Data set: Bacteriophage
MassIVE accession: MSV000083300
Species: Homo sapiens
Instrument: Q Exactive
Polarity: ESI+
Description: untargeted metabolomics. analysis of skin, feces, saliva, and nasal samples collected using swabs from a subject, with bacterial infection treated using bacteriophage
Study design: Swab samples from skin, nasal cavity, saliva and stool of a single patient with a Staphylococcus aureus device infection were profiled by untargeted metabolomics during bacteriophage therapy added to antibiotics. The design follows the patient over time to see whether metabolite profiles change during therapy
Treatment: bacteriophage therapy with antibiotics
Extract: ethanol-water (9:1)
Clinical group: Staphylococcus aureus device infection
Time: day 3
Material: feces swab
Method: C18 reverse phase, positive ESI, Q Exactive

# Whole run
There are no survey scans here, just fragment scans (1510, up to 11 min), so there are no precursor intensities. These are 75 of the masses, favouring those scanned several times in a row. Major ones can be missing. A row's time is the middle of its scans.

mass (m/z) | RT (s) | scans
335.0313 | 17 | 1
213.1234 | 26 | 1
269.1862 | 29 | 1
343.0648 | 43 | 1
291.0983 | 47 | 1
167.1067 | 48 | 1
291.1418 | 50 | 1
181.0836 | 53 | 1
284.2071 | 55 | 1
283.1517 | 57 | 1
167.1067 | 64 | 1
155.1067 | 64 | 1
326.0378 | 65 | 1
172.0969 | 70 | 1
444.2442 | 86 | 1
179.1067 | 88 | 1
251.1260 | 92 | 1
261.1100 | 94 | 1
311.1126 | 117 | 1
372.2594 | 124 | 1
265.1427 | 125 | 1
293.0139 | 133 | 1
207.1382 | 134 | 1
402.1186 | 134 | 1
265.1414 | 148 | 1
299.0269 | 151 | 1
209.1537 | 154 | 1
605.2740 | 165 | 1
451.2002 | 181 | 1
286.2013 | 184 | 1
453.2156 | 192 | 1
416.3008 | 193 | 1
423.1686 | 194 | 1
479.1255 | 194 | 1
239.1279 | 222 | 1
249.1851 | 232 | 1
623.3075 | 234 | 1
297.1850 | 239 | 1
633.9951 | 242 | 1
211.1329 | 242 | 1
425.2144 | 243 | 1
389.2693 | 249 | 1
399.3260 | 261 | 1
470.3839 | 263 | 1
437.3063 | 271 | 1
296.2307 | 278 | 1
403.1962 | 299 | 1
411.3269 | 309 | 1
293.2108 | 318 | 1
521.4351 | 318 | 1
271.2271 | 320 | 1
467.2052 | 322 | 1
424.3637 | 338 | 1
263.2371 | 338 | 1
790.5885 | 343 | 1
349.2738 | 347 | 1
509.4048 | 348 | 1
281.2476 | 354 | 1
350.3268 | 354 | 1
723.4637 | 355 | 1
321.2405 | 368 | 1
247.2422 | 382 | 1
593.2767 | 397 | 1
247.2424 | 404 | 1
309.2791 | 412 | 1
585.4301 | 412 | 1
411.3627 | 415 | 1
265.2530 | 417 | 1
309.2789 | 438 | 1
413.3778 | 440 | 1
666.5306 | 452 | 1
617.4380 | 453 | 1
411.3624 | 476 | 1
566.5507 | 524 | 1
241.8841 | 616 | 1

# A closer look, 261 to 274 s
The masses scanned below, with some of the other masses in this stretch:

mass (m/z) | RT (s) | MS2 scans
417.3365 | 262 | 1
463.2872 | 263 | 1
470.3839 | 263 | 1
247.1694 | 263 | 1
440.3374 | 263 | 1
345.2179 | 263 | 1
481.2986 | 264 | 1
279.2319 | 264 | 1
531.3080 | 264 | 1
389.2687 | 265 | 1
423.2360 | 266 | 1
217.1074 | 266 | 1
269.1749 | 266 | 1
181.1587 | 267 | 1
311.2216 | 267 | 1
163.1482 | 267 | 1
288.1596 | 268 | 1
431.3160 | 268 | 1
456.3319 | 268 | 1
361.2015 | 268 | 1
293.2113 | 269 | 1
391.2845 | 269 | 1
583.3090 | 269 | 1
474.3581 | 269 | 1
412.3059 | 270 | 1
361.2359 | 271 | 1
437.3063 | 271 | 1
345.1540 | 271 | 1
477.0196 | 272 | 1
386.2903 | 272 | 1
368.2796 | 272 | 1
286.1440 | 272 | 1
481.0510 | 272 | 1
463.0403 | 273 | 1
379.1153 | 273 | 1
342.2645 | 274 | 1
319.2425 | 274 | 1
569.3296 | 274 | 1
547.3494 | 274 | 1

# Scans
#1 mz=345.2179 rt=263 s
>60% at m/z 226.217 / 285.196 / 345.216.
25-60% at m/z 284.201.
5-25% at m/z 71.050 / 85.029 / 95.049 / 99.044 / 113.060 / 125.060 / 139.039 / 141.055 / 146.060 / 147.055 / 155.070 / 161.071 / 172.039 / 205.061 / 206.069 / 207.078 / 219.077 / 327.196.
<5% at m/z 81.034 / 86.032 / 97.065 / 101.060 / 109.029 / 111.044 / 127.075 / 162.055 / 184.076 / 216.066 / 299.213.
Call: Level 4: C20H28N2O3 | [M+H]+.
Annotated peaks:
  71.050 C4H7O+
  81.034 C5H5O+
  85.029 C4H5O2+
  95.049 C6H7O+
  99.044 C5H7O2+
  111.044 C6H7O2+
  113.060 C6H9O2+
  125.060 C7H9O2+
  139.039 C7H7O3+
  141.055 C7H9O3+
  146.060 C9H8NO+
  147.055 C8H7N2O+
  155.070 C8H11O3+
  161.071 C9H9N2O+
  172.039 C10H6NO2+
  205.061 C10H9N2O3+
  206.069 C10H10N2O3+•
  219.077 C11H11N2O3+
  284.201 C19H26NO+
  285.196 C18H25N2O+
  345.216 C20H29N2O3+ precursor

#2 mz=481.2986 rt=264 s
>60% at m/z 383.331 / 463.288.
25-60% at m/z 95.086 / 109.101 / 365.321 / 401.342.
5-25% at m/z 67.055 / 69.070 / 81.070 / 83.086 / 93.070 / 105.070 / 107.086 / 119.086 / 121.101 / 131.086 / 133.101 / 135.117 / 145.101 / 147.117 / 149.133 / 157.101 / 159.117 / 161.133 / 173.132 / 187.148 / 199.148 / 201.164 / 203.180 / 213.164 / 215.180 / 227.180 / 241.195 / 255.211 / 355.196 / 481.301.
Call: The ion is C27H45O5S+. Class: Steroids and steroid derivatives.
Annotated peaks:
  67.055 C5H7+
  69.070 C5H9+
  81.070 C6H9+
  83.086 C6H11+
  93.070 C7H9+
  95.086 C7H11+
  105.070 C8H9+
  107.086 C8H11+
  109.101 C8H13+
  119.086 C9H11+
  121.101 C9H13+
  131.086 C10H11+
  133.101 C10H13+
  135.117 C10H15+
  145.101 C11H13+
  147.117 C11H15+
  149.133 C11H17+
  157.101 C12H13+
  159.117 C12H15+
  161.133 C12H17+
  173.132 C13H17+
  187.148 C14H19+
  199.148 C15H19+
  201.164 C15H21+
  203.180 C15H23+
  213.164 C16H21+
  215.180 C16H23+
  227.180 C17H23+
  241.195 C18H25+
  255.211 C19H27+
  383.331 C27H43O+
  401.342 C27H45O2+
  463.288 C27H43O4S+
  481.301 C27H45O5S+ precursor

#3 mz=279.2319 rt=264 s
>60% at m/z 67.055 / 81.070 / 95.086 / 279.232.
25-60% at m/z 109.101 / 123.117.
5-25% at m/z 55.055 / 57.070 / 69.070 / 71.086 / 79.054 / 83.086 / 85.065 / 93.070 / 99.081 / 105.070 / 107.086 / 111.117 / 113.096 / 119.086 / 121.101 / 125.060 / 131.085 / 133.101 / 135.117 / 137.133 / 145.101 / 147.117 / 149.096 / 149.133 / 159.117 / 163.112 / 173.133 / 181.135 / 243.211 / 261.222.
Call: The ion is C18H31O2+. Class: Fatty Acyls.
Annotated peaks:
  55.055 C4H7+
  57.070 C4H9+
  67.055 C5H7+
  69.070 C5H9+
  71.086 C5H11+
  79.054 C6H7+
  81.070 C6H9+
  83.086 C6H11+
  85.065 C5H9O+
  93.070 C7H9+
  95.086 C7H11+
  99.081 C6H11O+
  105.070 C8H9+
  107.086 C8H11+
  109.101 C8H13+
  111.117 C8H15+
  113.096 C7H13O+
  119.086 C9H11+
  121.101 C9H13+
  123.117 C9H15+
  125.060 C7H9O2+
  131.085 C10H11+
  133.101 C10H13+
  135.117 C10H15+
  137.133 C10H17+
  145.101 C11H13+
  147.117 C11H15+
  149.096 C10H13O+
  149.133 C11H17+
  163.112 C11H15O+
  243.211 C18H27+
  261.222 C18H29O+
  279.232 C18H31O2+ precursor

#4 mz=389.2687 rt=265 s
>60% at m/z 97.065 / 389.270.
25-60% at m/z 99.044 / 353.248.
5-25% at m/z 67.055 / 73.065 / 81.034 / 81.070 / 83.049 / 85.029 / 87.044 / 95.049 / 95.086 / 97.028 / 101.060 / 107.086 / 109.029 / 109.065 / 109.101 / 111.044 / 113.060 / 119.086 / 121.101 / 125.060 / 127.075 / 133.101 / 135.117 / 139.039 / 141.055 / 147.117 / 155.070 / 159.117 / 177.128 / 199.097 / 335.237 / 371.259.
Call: The ion is C24H37O4+. Class: Steroids and steroid derivatives.
Annotated peaks:
  67.055 C5H7+
  73.065 C4H9O+
  81.034 C5H5O+
  81.070 C6H9+
  83.049 C5H7O+
  85.029 C4H5O2+
  87.044 C4H7O2+
  95.049 C6H7O+
  95.086 C7H11+
  97.028 C5H5O2+
  97.065 C6H9O+
  99.044 C5H7O2+
  101.060 C5H9O2+
  107.086 C8H11+
  109.029 C6H5O2+
  109.065 C7H9O+
  109.101 C8H13+
  111.044 C6H7O2+
  113.060 C6H9O2+
  119.086 C9H11+
  121.101 C9H13+
  125.060 C7H9O2+
  127.075 C7H11O2+
  133.101 C10H13+
  135.117 C10H15+
  139.039 C7H7O3+
  141.055 C7H9O3+
  147.117 C11H15+
  155.070 C8H11O3+
  159.117 C12H15+
  177.128 C12H17O+
  199.097 C10H15O4+
  335.237 C24H31O+
  353.248 C24H33O2+
  371.259 C24H35O3+
  389.270 C24H37O4+ precursor

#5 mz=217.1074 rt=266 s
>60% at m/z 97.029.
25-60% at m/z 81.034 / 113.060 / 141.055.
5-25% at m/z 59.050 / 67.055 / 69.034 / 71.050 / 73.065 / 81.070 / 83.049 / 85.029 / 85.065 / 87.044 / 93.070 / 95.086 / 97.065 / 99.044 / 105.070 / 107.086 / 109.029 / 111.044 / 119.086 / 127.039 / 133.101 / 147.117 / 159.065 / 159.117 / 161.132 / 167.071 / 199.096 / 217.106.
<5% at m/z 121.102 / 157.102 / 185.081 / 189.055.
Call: The ion is C10H17O5+.
Annotated peaks:
  59.050 C3H7O+
  67.055 C5H7+
  69.034 C4H5O+
  71.050 C4H7O+
  73.065 C4H9O+
  81.034 C5H5O+
  81.070 C6H9+
  83.049 C5H7O+
  85.029 C4H5O2+
  85.065 C5H9O+
  87.044 C4H7O2+
  93.070 C7H9+
  95.086 C7H11+
  97.029 C5H5O2+
  97.065 C6H9O+
  99.044 C5H7O2+
  105.070 C8H9+
  107.086 C8H11+
  109.029 C6H5O2+
  111.044 C6H7O2+
  113.060 C6H9O2+
  119.086 C9H11+
  121.102 C9H13+
  127.039 C6H7O3+
  141.055 C7H9O3+
  159.065 C7H11O4+
  167.071 C9H11O3+
  185.081 C9H13O4+
  199.096 C10H15O4+
  217.106 C10H17O5+ precursor

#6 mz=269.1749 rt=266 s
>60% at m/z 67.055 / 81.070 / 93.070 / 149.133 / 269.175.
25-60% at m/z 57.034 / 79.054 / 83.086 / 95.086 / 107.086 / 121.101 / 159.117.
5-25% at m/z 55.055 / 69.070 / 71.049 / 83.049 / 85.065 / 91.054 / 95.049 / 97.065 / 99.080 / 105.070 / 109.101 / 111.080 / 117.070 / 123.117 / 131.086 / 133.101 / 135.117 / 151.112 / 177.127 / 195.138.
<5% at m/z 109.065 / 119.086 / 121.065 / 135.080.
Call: The ion is C15H25O4+.
Annotated peaks:
  55.055 C4H7+
  57.034 C3H5O+
  67.055 C5H7+
  69.070 C5H9+
  71.049 C4H7O+
  79.054 C6H7+
  81.070 C6H9+
  83.049 C5H7O+
  83.086 C6H11+
  85.065 C5H9O+
  91.054 C7H7+
  93.070 C7H9+
  95.049 C6H7O+
  95.086 C7H11+
  97.065 C6H9O+
  99.080 C6H11O+
  105.070 C8H9+
  107.086 C8H11+
  109.065 C7H9O+
  109.101 C8H13+
  111.080 C7H11O+
  117.070 C9H9+
  121.101 C9H13+
  123.117 C9H15+
  131.086 C10H11+
  133.101 C10H13+
  135.080 C9H11O+
  135.117 C10H15+
  149.133 C11H17+
  151.112 C10H15O+
  159.117 C12H15+
  177.127 C12H17O+
  195.138 C12H19O2+
  269.175 C15H25O4+ precursor

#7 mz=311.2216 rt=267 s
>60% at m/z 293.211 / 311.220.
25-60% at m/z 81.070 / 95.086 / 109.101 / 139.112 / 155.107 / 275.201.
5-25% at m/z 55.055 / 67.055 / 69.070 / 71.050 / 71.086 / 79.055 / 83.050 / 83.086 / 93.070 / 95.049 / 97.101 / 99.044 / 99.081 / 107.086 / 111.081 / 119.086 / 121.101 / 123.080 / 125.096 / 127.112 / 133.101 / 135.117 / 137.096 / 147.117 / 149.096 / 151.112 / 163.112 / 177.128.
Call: The ion is C18H31O4+.
Annotated peaks:
  55.055 C4H7+
  67.055 C5H7+
  69.070 C5H9+
  71.050 C4H7O+
  71.086 C5H11+
  79.055 C6H7+
  81.070 C6H9+
  83.050 C5H7O+
  83.086 C6H11+
  93.070 C7H9+
  95.049 C6H7O+
  95.086 C7H11+
  97.101 C7H13+
  99.044 C5H7O2+
  99.081 C6H11O+
  107.086 C8H11+
  109.101 C8H13+
  111.081 C7H11O+
  119.086 C9H11+
  121.101 C9H13+
  123.080 C8H11O+
  125.096 C8H13O+
  127.112 C8H15O+
  133.101 C10H13+
  135.117 C10H15+
  137.096 C9H13O+
  139.112 C9H15O+
  147.117 C11H15+
  149.096 C10H13O+
  151.112 C10H15O+
  155.107 C9H15O2+
  163.112 C11H15O+
  177.128 C12H17O+
  275.201 C18H27O2+
  293.211 C18H29O3+
  311.220 C18H31O4+ precursor

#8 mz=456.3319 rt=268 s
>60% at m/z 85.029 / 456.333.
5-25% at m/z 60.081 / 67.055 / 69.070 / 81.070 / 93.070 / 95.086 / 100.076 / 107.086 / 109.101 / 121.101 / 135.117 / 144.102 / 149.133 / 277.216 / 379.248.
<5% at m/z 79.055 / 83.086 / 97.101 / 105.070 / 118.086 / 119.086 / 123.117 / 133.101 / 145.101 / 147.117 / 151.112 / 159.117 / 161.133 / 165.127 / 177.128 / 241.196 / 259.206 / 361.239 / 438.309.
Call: [M+H]+ of CAR 18:2;O2, C25H45NO6 (rule-based lipid annotation).
Annotated peaks:
  60.081 C3H10N+
  67.055 C5H7+
  69.070 C5H9+
  79.055 C6H7+
  81.070 C6H9+
  83.086 C6H11+
  85.029 C4H5O2+
  93.070 C7H9+
  95.086 C7H11+
  97.101 C7H13+
  100.076 C5H10NO+
  105.070 C8H9+
  107.086 C8H11+
  109.101 C8H13+
  118.086 C5H12NO2+
  119.086 C9H11+
  121.101 C9H13+
  123.117 C9H15+
  133.101 C10H13+
  135.117 C10H15+
  144.102 C7H14NO2+
  147.117 C11H15+
  149.133 C11H17+
  159.117 C12H15+
  161.133 C12H17+
  165.127 C11H17O+
  277.216 C18H29O2+
  379.248 C22H35O5+
  456.333 C25H46NO6+ precursor

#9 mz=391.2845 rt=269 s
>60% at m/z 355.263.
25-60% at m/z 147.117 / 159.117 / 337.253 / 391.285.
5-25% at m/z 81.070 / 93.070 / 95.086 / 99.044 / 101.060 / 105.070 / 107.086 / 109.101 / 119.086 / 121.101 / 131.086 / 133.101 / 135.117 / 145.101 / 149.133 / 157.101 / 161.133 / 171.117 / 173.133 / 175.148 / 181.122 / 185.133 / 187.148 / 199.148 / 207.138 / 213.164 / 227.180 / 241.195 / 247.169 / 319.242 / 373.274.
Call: Likely formula C24H38O4 ([M+H]+, ion C24H39O4+). Class: Steroids and steroid derivatives.
Structure candidates, most likely first:
  CC(CCC(=O)O)C1CCC2C3CC(=O)C4CC(O)CCC4(C)C3CCC12C as [M+H]+, p=0.16
  3beta,7beta-Dihydroxychol-5-en-24-oic Acid, CC(CCC(=O)O)C1CCC2C3C(O)C=C4CC(O)CCC4(C)C3CCC12C as [M+H]+, p=0.06
  Muricholic acid, CC(CCC(=O)O)C1CCC2C3C(O)C(O)C4CC(O)CCC4(C)C3CCC12C as [M+H-H2O]+, p=0.04
  12alpha-hydroxy-3-oxo-5beta-cholan-24-oate, CC(CCC(=O)O)C1CCC2C3CCC4CC(=O)CCC4(C)C3CC(O)C12C as [M+H]+, p=0.04
  other, p=0.70
Annotated peaks:
  81.070 C6H9+
  93.070 C7H9+
  95.086 C7H11+
  99.044 C5H7O2+
  101.060 C5H9O2+
  105.070 C8H9+
  107.086 C8H11+
  109.101 C8H13+
  119.086 C9H11+
  121.101 C9H13+
  131.086 C10H11+
  133.101 C10H13+
  135.117 C10H15+
  145.101 C11H13+
  147.117 C11H15+
  149.133 C11H17+
  157.101 C12H13+
  159.117 C12H15+
  161.133 C12H17+
  171.117 C13H15+
  173.133 C13H17+
  175.148 C13H19+
  181.122 C11H17O2+
  185.133 C14H17+
  187.148 C14H19+
  199.148 C15H19+
  207.138 C13H19O2+
  213.164 C16H21+
  227.180 C17H23+
  241.195 C18H25+
  247.169 C16H23O2+
  319.242 C24H31+
  337.253 C24H33O+
  355.263 C24H35O2+
  373.274 C24H37O3+
  391.285 C24H39O4+ precursor

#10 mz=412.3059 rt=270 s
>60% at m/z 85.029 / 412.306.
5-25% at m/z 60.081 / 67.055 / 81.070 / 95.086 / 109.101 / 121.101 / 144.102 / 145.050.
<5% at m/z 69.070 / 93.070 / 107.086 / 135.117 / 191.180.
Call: [M+H]+ of CAR 16:2;O, C23H41NO5 (rule-based lipid annotation). Only the carbons, unsaturation and extra oxygens of the chain are known.
Annotated peaks:
  60.081 C3H10N+
  67.055 C5H7+
  69.070 C5H9+
  81.070 C6H9+
  85.029 C4H5O2+
  95.086 C7H11+
  109.101 C8H13+
  121.101 C9H13+
  144.102 C7H14NO2+
  145.050 C6H9O4+
  191.180 C14H23+
  412.306 C23H42NO5+ precursor

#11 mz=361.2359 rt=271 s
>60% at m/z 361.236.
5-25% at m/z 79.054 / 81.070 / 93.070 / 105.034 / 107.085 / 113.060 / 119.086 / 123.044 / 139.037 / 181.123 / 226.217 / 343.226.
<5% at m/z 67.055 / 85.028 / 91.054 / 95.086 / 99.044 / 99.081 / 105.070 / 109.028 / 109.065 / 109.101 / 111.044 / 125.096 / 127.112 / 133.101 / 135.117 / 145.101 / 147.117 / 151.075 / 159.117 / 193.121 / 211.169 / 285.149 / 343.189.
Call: Likely formula C20H34O4 ([M+Na]+, ion C20H34NaO4+).
Annotated peaks:
  67.055 C5H7+
  79.054 C6H7+
  81.070 C6H9+
  85.028 C4H5O2+
  91.054 C7H7+
  93.070 C7H9+
  95.086 C7H11+
  99.044 C5H7O2+
  99.081 C6H11O+
  105.034 C7H5O+
  105.070 C8H9+
  107.085 C8H11+
  109.028 C6H5O2+
  109.065 C7H9O+
  109.101 C8H13+
  111.044 C6H7O2+
  113.060 C6H9O2+
  119.086 C9H11+
  123.044 C7H7O2+
  125.096 C8H13O+
  127.112 C8H15O+
  133.101 C10H13+
  135.117 C10H15+
  139.037 C5H8NaO3+
  145.101 C11H13+
  147.117 C11H15+
  151.075 C9H11O2+
  159.117 C12H15+
  181.123 C11H17O2+
  211.169 C13H23O2+
  361.236 C20H34NaO4+ precursor

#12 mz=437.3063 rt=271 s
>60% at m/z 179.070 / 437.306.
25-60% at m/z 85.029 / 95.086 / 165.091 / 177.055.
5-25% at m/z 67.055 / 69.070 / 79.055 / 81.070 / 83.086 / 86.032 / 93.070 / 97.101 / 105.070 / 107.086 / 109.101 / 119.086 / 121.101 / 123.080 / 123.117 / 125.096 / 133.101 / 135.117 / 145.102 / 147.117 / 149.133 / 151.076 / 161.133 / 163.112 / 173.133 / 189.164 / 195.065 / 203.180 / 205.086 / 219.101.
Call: Fragments with one fitting formula: 173.133 C13H17+, 165.091 C10H13O2+, 163.112 C11H15O+, 161.133 C12H17+, 151.076 C9H11O2+, 149.133 C11H17+, 147.117 C11H15+, 145.102 C11H13+, 135.117 C10H15+, 133.101 C10H13+, 125.096 C8H13O+, 123.117 C9H15+, 123.080 C8H11O+, 121.101 C9H13+, 119.086 C9H11+, 109.101 C8H13+, 107.086 C8H11+, 105.070 C8H9+, 97.101 C7H13+, 95.086 C7H11+, 93.070 C7H9+, 85.029 C4H5O2+, 83.086 C6H11+, 81.070 C6H9+, 79.055 C6H7+, 69.070 C5H9+, 67.055 C5H7+. Candidate ion formulas, none certain: C29H41O3+ 0.40. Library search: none. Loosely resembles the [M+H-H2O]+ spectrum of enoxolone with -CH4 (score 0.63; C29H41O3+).

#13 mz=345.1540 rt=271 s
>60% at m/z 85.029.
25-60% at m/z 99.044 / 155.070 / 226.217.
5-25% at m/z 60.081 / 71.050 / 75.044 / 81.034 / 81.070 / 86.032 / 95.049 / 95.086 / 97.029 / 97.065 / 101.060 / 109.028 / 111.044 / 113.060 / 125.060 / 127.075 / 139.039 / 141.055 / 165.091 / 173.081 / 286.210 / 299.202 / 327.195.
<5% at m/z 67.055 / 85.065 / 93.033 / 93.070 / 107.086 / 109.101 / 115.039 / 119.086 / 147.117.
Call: Ion formula probably C16H25O8+. The call may need more than this one scan.
Annotated peaks:
  71.050 C4H7O+
  75.044 C3H7O2+
  81.034 C5H5O+
  81.070 C6H9+
  85.029 C4H5O2+
  85.065 C5H9O+
  93.033 C6H5O+
  95.049 C6H7O+
  95.086 C7H11+
  97.029 C5H5O2+
  97.065 C6H9O+
  99.044 C5H7O2+
  101.060 C5H9O2+
  107.086 C8H11+
  109.028 C6H5O2+
  109.101 C8H13+
  111.044 C6H7O2+
  113.060 C6H9O2+
  125.060 C7H9O2+
  127.075 C7H11O2+
  139.039 C7H7O3+
  141.055 C7H9O3+
  155.070 C8H11O3+
  165.091 C10H13O2+
  173.081 C8H13O4+

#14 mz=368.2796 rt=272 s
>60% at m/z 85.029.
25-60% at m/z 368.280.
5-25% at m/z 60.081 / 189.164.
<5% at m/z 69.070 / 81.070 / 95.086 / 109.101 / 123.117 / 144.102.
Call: [M+H]+ of CAR 14:2, C21H37NO4 (rule-based lipid annotation).
Annotated peaks:
  60.081 C3H10N+
  81.070 C6H9+
  85.029 C4H5O2+
  189.164 C14H21+
  368.280 C21H38NO4+ precursor

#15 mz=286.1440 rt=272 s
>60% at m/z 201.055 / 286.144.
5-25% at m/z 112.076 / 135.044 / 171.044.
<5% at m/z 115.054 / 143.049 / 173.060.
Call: Neutral formula C17H19NO3 ([M+H]+); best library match Piperine, SMILES O=C(C=CC=Cc1ccc2c(c1)OCO2)N1CCCCC1. Compound class: Alkaloids and derivatives.
Annotated peaks:
  112.076 C6H10NO+ from *C(=O)N1CCCCC1
  115.054 C9H7+
  135.044 C8H7O2+
  143.049 C10H7O+
  171.044 C11H7O2+
  173.060 C11H9O2+ from *C=CC=Cc1ccc2c(c1)OCO2
  201.055 C12H9O3+ from *C(=O)C=CC=Cc1ccc2c(c1)OCO2
  286.144 C17H20NO3+ precursor

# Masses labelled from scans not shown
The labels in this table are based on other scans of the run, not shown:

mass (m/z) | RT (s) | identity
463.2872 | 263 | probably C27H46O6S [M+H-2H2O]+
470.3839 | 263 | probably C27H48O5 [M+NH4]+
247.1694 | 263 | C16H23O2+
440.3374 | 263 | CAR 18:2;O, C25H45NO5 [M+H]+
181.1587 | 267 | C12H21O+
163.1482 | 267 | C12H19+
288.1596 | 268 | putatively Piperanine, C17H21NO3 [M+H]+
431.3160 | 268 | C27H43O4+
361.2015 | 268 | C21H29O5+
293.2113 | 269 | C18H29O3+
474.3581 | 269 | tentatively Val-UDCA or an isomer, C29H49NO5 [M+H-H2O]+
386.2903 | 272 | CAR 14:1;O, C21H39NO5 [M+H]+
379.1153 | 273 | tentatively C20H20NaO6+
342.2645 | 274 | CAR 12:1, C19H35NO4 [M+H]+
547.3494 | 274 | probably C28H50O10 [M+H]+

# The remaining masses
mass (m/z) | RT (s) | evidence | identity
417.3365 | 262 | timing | probably [M+H-2H2O]+ of the molecule that gives 470.3839 (C27H48O5)
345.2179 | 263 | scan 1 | probably C20H28N2O3 [M+H]+
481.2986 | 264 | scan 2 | C27H45O5S+
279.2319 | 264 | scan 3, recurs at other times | C18H31O2+ (perhaps background, or a peak's tail)
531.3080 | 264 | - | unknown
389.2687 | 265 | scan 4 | C24H37O4+
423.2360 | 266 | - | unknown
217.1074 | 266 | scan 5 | C10H17O5+
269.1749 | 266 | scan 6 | C15H25O4+
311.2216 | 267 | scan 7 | C18H31O4+
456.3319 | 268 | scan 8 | CAR 18:2;O2, C25H45NO6 [M+H]+
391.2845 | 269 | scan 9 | probably C24H38O4 [M+H]+
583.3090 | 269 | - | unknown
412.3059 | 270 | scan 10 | CAR 16:2;O, C23H41NO5 [M+H]+
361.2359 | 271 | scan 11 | probably C20H34O4 [M+Na]+
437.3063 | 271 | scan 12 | unknown
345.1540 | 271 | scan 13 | tentatively C16H25O8+
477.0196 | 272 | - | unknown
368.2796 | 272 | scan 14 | CAR 14:2, C21H37NO4 [M+H]+
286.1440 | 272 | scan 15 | putatively Piperine, C17H19NO3 [M+H]+
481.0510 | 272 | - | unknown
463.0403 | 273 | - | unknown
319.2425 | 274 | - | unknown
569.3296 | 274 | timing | probably [M+Na]+ of the molecule that gives 547.3494 (C28H50O10)

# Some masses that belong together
- At 263 s, 2 masses probably come from one molecule, C27H48O5: 470.3839 [M+NH4]+ and 417.3365 [M+H-2H2O]+.
- At 274 s, 2 masses probably come from one molecule, C28H50O10: 547.3494 [M+H]+ and 569.3296 [M+Na]+.